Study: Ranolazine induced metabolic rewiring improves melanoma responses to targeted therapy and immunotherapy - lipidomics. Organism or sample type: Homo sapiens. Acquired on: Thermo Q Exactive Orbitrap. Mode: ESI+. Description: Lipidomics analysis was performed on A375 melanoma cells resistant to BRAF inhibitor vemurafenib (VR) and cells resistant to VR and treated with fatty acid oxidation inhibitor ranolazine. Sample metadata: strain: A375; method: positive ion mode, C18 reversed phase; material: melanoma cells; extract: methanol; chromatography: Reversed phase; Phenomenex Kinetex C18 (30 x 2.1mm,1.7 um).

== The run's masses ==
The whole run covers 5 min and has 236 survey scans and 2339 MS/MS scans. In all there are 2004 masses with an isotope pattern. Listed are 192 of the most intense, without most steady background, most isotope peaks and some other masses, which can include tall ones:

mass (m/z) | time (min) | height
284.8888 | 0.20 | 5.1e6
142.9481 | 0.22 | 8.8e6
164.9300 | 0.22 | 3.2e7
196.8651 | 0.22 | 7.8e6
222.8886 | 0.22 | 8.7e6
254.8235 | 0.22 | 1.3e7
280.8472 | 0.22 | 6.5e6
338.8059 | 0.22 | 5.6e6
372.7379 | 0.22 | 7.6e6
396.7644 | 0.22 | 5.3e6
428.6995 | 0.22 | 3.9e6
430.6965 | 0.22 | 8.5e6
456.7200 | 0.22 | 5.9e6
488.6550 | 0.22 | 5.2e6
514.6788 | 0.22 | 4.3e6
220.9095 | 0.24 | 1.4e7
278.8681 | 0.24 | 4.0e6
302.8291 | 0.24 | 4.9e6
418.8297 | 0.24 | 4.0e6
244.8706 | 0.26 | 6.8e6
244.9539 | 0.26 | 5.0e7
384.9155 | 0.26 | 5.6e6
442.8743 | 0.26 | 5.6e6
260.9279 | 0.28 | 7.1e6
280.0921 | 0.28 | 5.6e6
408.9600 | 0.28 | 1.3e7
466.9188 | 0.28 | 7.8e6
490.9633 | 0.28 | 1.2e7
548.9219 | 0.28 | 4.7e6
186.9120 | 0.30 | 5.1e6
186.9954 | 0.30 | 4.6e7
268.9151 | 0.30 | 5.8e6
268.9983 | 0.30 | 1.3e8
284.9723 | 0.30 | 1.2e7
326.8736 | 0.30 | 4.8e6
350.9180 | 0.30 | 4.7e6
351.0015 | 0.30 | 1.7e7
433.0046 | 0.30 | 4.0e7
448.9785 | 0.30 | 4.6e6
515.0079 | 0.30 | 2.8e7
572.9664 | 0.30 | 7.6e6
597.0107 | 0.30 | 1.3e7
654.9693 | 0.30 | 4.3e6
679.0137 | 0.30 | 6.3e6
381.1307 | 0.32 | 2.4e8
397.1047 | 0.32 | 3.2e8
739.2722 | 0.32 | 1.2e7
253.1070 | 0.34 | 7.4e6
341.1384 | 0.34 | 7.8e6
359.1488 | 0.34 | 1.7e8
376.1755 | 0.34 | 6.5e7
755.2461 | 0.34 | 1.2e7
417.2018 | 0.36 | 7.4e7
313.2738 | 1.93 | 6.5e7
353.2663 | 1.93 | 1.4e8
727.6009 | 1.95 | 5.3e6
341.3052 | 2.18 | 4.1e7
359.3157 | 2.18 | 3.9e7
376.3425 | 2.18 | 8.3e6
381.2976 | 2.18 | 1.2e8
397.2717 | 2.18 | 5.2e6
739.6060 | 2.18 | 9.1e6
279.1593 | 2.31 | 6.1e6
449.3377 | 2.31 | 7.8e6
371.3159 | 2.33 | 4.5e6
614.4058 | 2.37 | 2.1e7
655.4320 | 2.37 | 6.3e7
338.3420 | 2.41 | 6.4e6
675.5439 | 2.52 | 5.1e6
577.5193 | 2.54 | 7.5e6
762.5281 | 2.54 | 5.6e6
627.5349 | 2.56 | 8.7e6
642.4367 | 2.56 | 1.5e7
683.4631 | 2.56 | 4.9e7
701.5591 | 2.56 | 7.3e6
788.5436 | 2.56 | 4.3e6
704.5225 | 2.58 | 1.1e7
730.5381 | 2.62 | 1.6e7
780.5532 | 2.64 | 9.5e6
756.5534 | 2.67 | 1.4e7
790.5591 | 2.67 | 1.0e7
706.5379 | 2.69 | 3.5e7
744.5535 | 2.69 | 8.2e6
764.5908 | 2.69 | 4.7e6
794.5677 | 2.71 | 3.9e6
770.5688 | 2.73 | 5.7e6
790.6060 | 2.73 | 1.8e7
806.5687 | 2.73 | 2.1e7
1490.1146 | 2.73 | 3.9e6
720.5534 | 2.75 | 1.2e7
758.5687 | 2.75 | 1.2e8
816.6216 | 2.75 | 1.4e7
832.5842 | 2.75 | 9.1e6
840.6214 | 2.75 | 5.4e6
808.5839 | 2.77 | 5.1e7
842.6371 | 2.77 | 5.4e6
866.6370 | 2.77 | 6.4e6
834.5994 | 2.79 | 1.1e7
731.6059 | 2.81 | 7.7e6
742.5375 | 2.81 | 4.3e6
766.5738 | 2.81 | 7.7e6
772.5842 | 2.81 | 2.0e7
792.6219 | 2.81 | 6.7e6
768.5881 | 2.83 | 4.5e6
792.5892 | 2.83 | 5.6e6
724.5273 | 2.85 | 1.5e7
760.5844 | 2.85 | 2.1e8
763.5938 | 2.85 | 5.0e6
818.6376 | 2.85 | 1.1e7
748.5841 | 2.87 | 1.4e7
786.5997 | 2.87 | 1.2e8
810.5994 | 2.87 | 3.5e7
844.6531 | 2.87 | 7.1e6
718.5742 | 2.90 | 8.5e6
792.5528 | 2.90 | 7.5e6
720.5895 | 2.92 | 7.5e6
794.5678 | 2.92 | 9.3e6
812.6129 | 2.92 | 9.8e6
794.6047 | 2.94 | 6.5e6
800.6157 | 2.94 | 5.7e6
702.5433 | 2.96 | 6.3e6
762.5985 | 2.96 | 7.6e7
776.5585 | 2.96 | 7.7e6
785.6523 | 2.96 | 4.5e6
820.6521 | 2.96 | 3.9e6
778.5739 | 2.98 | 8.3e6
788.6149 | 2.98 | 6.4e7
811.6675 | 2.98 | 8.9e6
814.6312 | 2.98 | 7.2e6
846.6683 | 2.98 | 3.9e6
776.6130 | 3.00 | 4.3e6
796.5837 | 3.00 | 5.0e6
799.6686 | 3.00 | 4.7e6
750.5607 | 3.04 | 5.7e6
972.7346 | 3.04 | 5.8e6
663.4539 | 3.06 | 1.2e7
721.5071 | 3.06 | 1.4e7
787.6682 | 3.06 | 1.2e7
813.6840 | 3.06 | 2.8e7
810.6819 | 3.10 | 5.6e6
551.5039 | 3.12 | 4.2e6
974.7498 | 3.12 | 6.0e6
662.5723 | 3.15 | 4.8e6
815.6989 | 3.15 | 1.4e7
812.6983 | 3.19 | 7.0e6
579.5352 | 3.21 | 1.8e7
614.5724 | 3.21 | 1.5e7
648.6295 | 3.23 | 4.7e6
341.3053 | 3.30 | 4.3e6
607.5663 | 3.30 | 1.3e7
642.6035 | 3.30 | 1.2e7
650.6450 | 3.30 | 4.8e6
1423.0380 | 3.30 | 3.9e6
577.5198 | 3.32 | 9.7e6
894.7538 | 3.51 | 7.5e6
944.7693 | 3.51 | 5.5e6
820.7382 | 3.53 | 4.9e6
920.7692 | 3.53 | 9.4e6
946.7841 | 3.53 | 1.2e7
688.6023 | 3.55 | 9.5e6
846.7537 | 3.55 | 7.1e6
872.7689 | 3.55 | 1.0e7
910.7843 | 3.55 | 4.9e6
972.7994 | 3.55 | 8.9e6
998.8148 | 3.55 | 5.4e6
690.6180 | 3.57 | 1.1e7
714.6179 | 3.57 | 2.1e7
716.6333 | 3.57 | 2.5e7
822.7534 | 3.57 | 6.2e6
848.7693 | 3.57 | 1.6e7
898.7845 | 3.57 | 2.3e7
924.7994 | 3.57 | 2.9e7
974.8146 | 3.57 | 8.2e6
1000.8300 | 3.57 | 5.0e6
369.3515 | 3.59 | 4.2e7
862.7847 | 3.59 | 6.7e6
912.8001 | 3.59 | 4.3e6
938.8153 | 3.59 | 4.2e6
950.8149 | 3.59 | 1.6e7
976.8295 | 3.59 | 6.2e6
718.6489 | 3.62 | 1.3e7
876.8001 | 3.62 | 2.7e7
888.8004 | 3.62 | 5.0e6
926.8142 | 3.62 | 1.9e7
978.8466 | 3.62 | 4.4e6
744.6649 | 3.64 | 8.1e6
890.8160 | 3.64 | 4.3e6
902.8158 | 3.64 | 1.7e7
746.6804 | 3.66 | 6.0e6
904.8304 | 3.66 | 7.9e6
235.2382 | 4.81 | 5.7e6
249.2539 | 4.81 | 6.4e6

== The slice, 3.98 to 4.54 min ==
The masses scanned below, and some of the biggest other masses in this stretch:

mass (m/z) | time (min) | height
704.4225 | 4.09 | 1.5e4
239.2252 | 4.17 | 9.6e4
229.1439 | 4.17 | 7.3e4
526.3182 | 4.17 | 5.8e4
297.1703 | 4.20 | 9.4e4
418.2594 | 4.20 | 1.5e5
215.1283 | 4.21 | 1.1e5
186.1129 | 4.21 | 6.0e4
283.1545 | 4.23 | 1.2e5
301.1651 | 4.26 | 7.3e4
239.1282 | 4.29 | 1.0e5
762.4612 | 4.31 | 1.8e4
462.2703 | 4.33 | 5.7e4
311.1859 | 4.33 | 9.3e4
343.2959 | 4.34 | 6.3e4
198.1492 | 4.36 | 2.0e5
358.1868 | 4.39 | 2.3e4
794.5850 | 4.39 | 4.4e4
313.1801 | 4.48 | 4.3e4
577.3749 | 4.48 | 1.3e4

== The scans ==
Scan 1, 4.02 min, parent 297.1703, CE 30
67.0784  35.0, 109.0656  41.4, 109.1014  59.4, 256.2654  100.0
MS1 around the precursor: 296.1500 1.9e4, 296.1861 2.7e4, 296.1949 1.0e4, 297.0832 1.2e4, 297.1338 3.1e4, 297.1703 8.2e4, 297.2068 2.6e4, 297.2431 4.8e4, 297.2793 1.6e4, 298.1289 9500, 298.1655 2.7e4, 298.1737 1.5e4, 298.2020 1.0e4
Best ion formula, uncertain: C16H25O5+. This ion alone may not settle the call. Much of the strong signal is not assigned to this ion. The spectrum may be mixed.

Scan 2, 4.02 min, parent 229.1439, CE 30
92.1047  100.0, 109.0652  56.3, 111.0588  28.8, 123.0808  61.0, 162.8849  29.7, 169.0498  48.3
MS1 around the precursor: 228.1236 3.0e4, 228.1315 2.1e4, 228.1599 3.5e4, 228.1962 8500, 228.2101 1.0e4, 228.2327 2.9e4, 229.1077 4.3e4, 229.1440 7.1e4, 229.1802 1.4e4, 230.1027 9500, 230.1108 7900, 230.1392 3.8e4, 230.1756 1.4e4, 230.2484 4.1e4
Likely formula C12H20O4 ([M+H]+, ion C12H21O4+). Much of the strong signal is not assigned to this ion. The spectrum may be mixed.

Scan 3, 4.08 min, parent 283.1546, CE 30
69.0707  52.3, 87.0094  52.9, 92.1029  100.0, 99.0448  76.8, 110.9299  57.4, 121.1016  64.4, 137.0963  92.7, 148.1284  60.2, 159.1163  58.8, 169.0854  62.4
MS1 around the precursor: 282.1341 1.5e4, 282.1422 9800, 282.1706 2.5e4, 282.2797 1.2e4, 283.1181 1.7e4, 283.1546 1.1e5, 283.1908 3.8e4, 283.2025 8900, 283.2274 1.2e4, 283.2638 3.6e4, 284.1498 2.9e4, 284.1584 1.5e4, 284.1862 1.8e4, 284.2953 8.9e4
Best ion formula, uncertain: C15H23O5+. A better scan would help confirm this. The spectrum may be mixed.

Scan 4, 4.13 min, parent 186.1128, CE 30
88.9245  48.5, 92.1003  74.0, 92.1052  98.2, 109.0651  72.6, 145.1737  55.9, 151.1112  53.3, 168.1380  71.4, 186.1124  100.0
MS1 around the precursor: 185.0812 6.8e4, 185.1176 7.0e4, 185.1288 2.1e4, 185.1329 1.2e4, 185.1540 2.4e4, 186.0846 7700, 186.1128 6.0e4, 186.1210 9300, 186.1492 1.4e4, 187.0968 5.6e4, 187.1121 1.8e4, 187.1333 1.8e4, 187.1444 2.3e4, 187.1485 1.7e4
Best ion formula, uncertain: C9H16NO3+. A better scan would help confirm this. Much of the strong signal is not assigned to this ion.

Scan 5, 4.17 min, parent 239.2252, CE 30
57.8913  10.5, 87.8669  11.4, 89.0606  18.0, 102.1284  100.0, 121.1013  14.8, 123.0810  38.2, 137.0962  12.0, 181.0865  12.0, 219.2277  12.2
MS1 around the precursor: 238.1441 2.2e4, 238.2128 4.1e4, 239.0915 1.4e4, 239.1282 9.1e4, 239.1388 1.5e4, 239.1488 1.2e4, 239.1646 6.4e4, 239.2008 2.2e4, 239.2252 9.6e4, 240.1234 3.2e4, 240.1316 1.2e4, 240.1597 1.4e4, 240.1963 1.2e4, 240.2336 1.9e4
By mass alone: 102.1284 C6H16N+. Formula: undetermined. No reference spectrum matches. The spectrum may be mixed.

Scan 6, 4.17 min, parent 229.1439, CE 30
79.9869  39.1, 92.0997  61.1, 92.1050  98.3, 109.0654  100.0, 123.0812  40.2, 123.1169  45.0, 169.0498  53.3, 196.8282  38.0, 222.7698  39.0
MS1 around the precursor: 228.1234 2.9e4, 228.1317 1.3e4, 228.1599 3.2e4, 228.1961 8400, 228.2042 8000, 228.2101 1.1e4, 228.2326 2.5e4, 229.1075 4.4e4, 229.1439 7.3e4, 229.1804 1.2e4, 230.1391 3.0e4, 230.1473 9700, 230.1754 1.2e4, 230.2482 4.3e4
Best ion formula, uncertain: C12H21O4+. Much of the strong signal is not assigned to this ion. The spectrum may be mixed.

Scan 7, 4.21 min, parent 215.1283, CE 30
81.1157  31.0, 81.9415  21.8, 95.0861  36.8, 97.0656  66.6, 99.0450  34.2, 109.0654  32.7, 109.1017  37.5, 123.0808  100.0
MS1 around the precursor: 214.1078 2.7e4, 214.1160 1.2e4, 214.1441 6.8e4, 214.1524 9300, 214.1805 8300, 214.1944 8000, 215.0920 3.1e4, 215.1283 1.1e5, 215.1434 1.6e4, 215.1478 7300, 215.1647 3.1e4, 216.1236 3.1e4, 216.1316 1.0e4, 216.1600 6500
Likely formula C11H18O4 ([M+H]+, ion C11H19O4+). Confidence 0.76. The spectrum may be mixed.
Annotated peaks:
95.0861: C7H11+
97.0656: C6H9O+
99.0450: C5H7O2+
109.0654: C7H9O+
109.1017: C8H13+
123.0808: C8H11O+ (C3H8O3 lost)

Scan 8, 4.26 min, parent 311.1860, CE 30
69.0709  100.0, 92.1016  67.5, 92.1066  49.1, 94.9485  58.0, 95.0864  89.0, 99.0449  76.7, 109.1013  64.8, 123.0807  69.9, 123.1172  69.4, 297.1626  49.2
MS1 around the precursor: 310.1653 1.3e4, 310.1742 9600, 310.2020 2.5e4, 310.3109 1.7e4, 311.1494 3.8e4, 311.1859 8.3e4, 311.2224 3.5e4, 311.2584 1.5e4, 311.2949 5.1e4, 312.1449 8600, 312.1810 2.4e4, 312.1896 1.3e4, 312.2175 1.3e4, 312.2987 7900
Best ion formula, uncertain: C17H27O5+. A better scan would help confirm this. Confidence 0.72. The spectrum may be mixed.
Annotated peaks:
69.0709: C5H9+
95.0864: C7H11+
99.0449: C5H7O2+
109.1013: C8H13+
123.0807: C8H11O+
123.1172: C9H15+

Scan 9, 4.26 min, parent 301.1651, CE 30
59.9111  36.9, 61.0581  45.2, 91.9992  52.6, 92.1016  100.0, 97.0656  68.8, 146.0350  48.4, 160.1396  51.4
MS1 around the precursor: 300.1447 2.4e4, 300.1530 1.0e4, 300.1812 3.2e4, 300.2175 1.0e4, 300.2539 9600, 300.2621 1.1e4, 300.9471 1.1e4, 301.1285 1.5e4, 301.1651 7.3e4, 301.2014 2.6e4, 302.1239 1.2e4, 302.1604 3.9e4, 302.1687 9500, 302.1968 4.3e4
Best ion formula, uncertain: C15H25O6+. This ion alone may not settle the call. Much of the strong signal is not assigned to this ion. The spectrum may be mixed.

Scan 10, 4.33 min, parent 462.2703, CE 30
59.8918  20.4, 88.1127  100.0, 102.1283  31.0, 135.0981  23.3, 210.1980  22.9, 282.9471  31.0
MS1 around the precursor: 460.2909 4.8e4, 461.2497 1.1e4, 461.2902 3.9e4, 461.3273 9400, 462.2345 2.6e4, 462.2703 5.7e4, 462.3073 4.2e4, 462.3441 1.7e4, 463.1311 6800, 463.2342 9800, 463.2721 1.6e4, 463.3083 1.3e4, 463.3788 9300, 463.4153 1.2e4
By mass alone: 102.1283 C6H16N+, 88.1127 C5H14N+. Formula: undetermined. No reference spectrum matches. The spectrum may be mixed.

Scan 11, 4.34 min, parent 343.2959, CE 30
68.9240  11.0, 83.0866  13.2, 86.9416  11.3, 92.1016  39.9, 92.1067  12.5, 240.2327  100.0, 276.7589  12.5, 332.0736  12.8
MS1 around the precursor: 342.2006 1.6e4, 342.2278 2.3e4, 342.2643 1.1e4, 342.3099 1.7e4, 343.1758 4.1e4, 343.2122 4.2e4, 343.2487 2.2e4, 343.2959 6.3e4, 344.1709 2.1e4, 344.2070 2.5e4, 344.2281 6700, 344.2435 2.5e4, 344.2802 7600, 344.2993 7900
Composition C22H40NaO+; not identified further. This ion alone may not settle the call. Much of the strong signal is not assigned to this ion. The spectrum may be mixed.

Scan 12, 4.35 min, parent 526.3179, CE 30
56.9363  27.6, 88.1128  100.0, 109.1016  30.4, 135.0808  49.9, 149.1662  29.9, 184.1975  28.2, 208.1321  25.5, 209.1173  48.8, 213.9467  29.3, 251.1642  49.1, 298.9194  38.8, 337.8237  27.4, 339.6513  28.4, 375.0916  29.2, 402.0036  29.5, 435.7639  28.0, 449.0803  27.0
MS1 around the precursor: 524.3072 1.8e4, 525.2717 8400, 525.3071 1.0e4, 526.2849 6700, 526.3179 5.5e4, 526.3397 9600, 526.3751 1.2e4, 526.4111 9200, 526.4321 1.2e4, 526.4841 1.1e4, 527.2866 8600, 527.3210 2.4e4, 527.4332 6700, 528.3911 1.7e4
Best ion formula, uncertain: C31H44NO6+. The call may need more than this one scan. Much of the strong signal is not assigned to this ion. The spectrum may be mixed.

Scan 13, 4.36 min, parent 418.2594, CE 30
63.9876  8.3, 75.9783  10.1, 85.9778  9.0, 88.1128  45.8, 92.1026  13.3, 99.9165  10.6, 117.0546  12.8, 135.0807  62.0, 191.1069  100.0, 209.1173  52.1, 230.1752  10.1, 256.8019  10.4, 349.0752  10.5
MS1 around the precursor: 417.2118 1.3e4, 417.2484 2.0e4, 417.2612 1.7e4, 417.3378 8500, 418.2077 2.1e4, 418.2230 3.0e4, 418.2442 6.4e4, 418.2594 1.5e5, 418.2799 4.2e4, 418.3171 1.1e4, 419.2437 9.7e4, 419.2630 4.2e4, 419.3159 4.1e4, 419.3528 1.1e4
Composition C24H36NO5+; not identified further. Confidence 0.98. Likely class: Benzene and substituted derivatives. A better scan would help confirm this. The spectrum may be mixed.
Annotated peaks:
117.0546: C5H9O3+
135.0807: C9H11O+
191.1069: C12H15O2+
209.1173: C12H17O3+
230.1752: C12H24NO3+

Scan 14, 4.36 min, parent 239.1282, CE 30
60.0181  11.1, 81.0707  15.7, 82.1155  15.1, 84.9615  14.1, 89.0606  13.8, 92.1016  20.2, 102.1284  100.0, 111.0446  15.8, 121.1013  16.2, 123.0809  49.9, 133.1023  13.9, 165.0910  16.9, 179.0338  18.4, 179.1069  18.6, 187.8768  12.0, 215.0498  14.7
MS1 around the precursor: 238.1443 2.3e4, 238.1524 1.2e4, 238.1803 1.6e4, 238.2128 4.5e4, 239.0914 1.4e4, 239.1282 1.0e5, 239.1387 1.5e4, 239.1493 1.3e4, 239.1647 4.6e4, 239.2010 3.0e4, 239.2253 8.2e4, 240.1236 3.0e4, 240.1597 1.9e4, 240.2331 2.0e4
Composition C13H19O4+; not identified further. May be an in-source fragment. Much of the strong signal is not assigned to this ion. The spectrum may be mixed.

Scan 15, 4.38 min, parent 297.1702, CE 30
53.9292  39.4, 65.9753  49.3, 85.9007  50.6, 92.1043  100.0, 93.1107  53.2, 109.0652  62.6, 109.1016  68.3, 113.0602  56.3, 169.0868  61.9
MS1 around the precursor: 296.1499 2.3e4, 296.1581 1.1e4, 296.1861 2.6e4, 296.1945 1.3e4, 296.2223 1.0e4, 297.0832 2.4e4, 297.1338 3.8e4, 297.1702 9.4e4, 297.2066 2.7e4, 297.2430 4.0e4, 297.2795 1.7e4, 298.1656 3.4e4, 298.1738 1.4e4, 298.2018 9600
Best ion formula, uncertain: C16H25O5+. This ion alone may not settle the call. Much of the strong signal is not assigned to this ion. The spectrum may be mixed.

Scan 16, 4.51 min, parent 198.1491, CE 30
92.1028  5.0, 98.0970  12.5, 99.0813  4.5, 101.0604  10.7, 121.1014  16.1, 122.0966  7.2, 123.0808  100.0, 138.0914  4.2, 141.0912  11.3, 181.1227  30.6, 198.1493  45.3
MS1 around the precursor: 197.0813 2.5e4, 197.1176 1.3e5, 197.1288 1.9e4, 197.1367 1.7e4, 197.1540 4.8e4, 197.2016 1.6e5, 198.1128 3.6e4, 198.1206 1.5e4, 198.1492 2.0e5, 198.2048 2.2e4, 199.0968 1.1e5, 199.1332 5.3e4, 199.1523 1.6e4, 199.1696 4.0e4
Composition C11H20NO2+; not identified further. Confidence 1.00.
Annotated peaks:
98.0970: C6H12N+
99.0813: C6H11O+ (C5H9NO lost)
101.0604: C5H9O2+ (C6H11N lost)
121.1014: C9H13+ (C2H7NO2 lost)
122.0966: C8H12N+ (C3H8O2 lost)
123.0808: C8H11O+ (C3H9NO lost)
138.0914: C8H12NO+ (C3H8O lost)
141.0912: C8H13O2+ (C3H7N lost)
181.1227: C11H17O2+ (NH3 lost)
198.1493: C11H20NO2+ (precursor)

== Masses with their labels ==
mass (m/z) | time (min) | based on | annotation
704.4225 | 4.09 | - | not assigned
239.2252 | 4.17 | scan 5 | not assigned
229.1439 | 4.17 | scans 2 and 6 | probably C12H20O4 [M+H]+ (the spectrum may be mixed)
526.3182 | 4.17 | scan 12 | tentatively C31H44NO6+ (the spectrum may be mixed)
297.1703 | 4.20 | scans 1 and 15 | tentatively C16H25O5+ (the spectrum may be mixed)
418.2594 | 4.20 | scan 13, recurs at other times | probably C24H36NO5+ (the spectrum may be mixed) (perhaps background, or a peak's tail)
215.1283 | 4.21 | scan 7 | probably C11H18O4 [M+H]+ (the spectrum may be mixed)
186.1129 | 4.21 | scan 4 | tentatively C9H16NO3+ (the spectrum may be mixed)
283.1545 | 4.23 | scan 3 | tentatively C15H23O5+ (the spectrum may be mixed)
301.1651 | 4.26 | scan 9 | tentatively C15H25O6+ (the spectrum may be mixed)
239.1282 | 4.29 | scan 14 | probably C13H19O4+ (the spectrum may be mixed)
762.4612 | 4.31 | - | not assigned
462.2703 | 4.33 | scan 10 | not assigned
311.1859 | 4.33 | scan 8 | tentatively C17H27O5+ (the spectrum may be mixed)
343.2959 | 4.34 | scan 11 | probably C22H40NaO+ (the spectrum may be mixed)
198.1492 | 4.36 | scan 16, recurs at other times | C11H20NO2+ (perhaps background, or a peak's tail)
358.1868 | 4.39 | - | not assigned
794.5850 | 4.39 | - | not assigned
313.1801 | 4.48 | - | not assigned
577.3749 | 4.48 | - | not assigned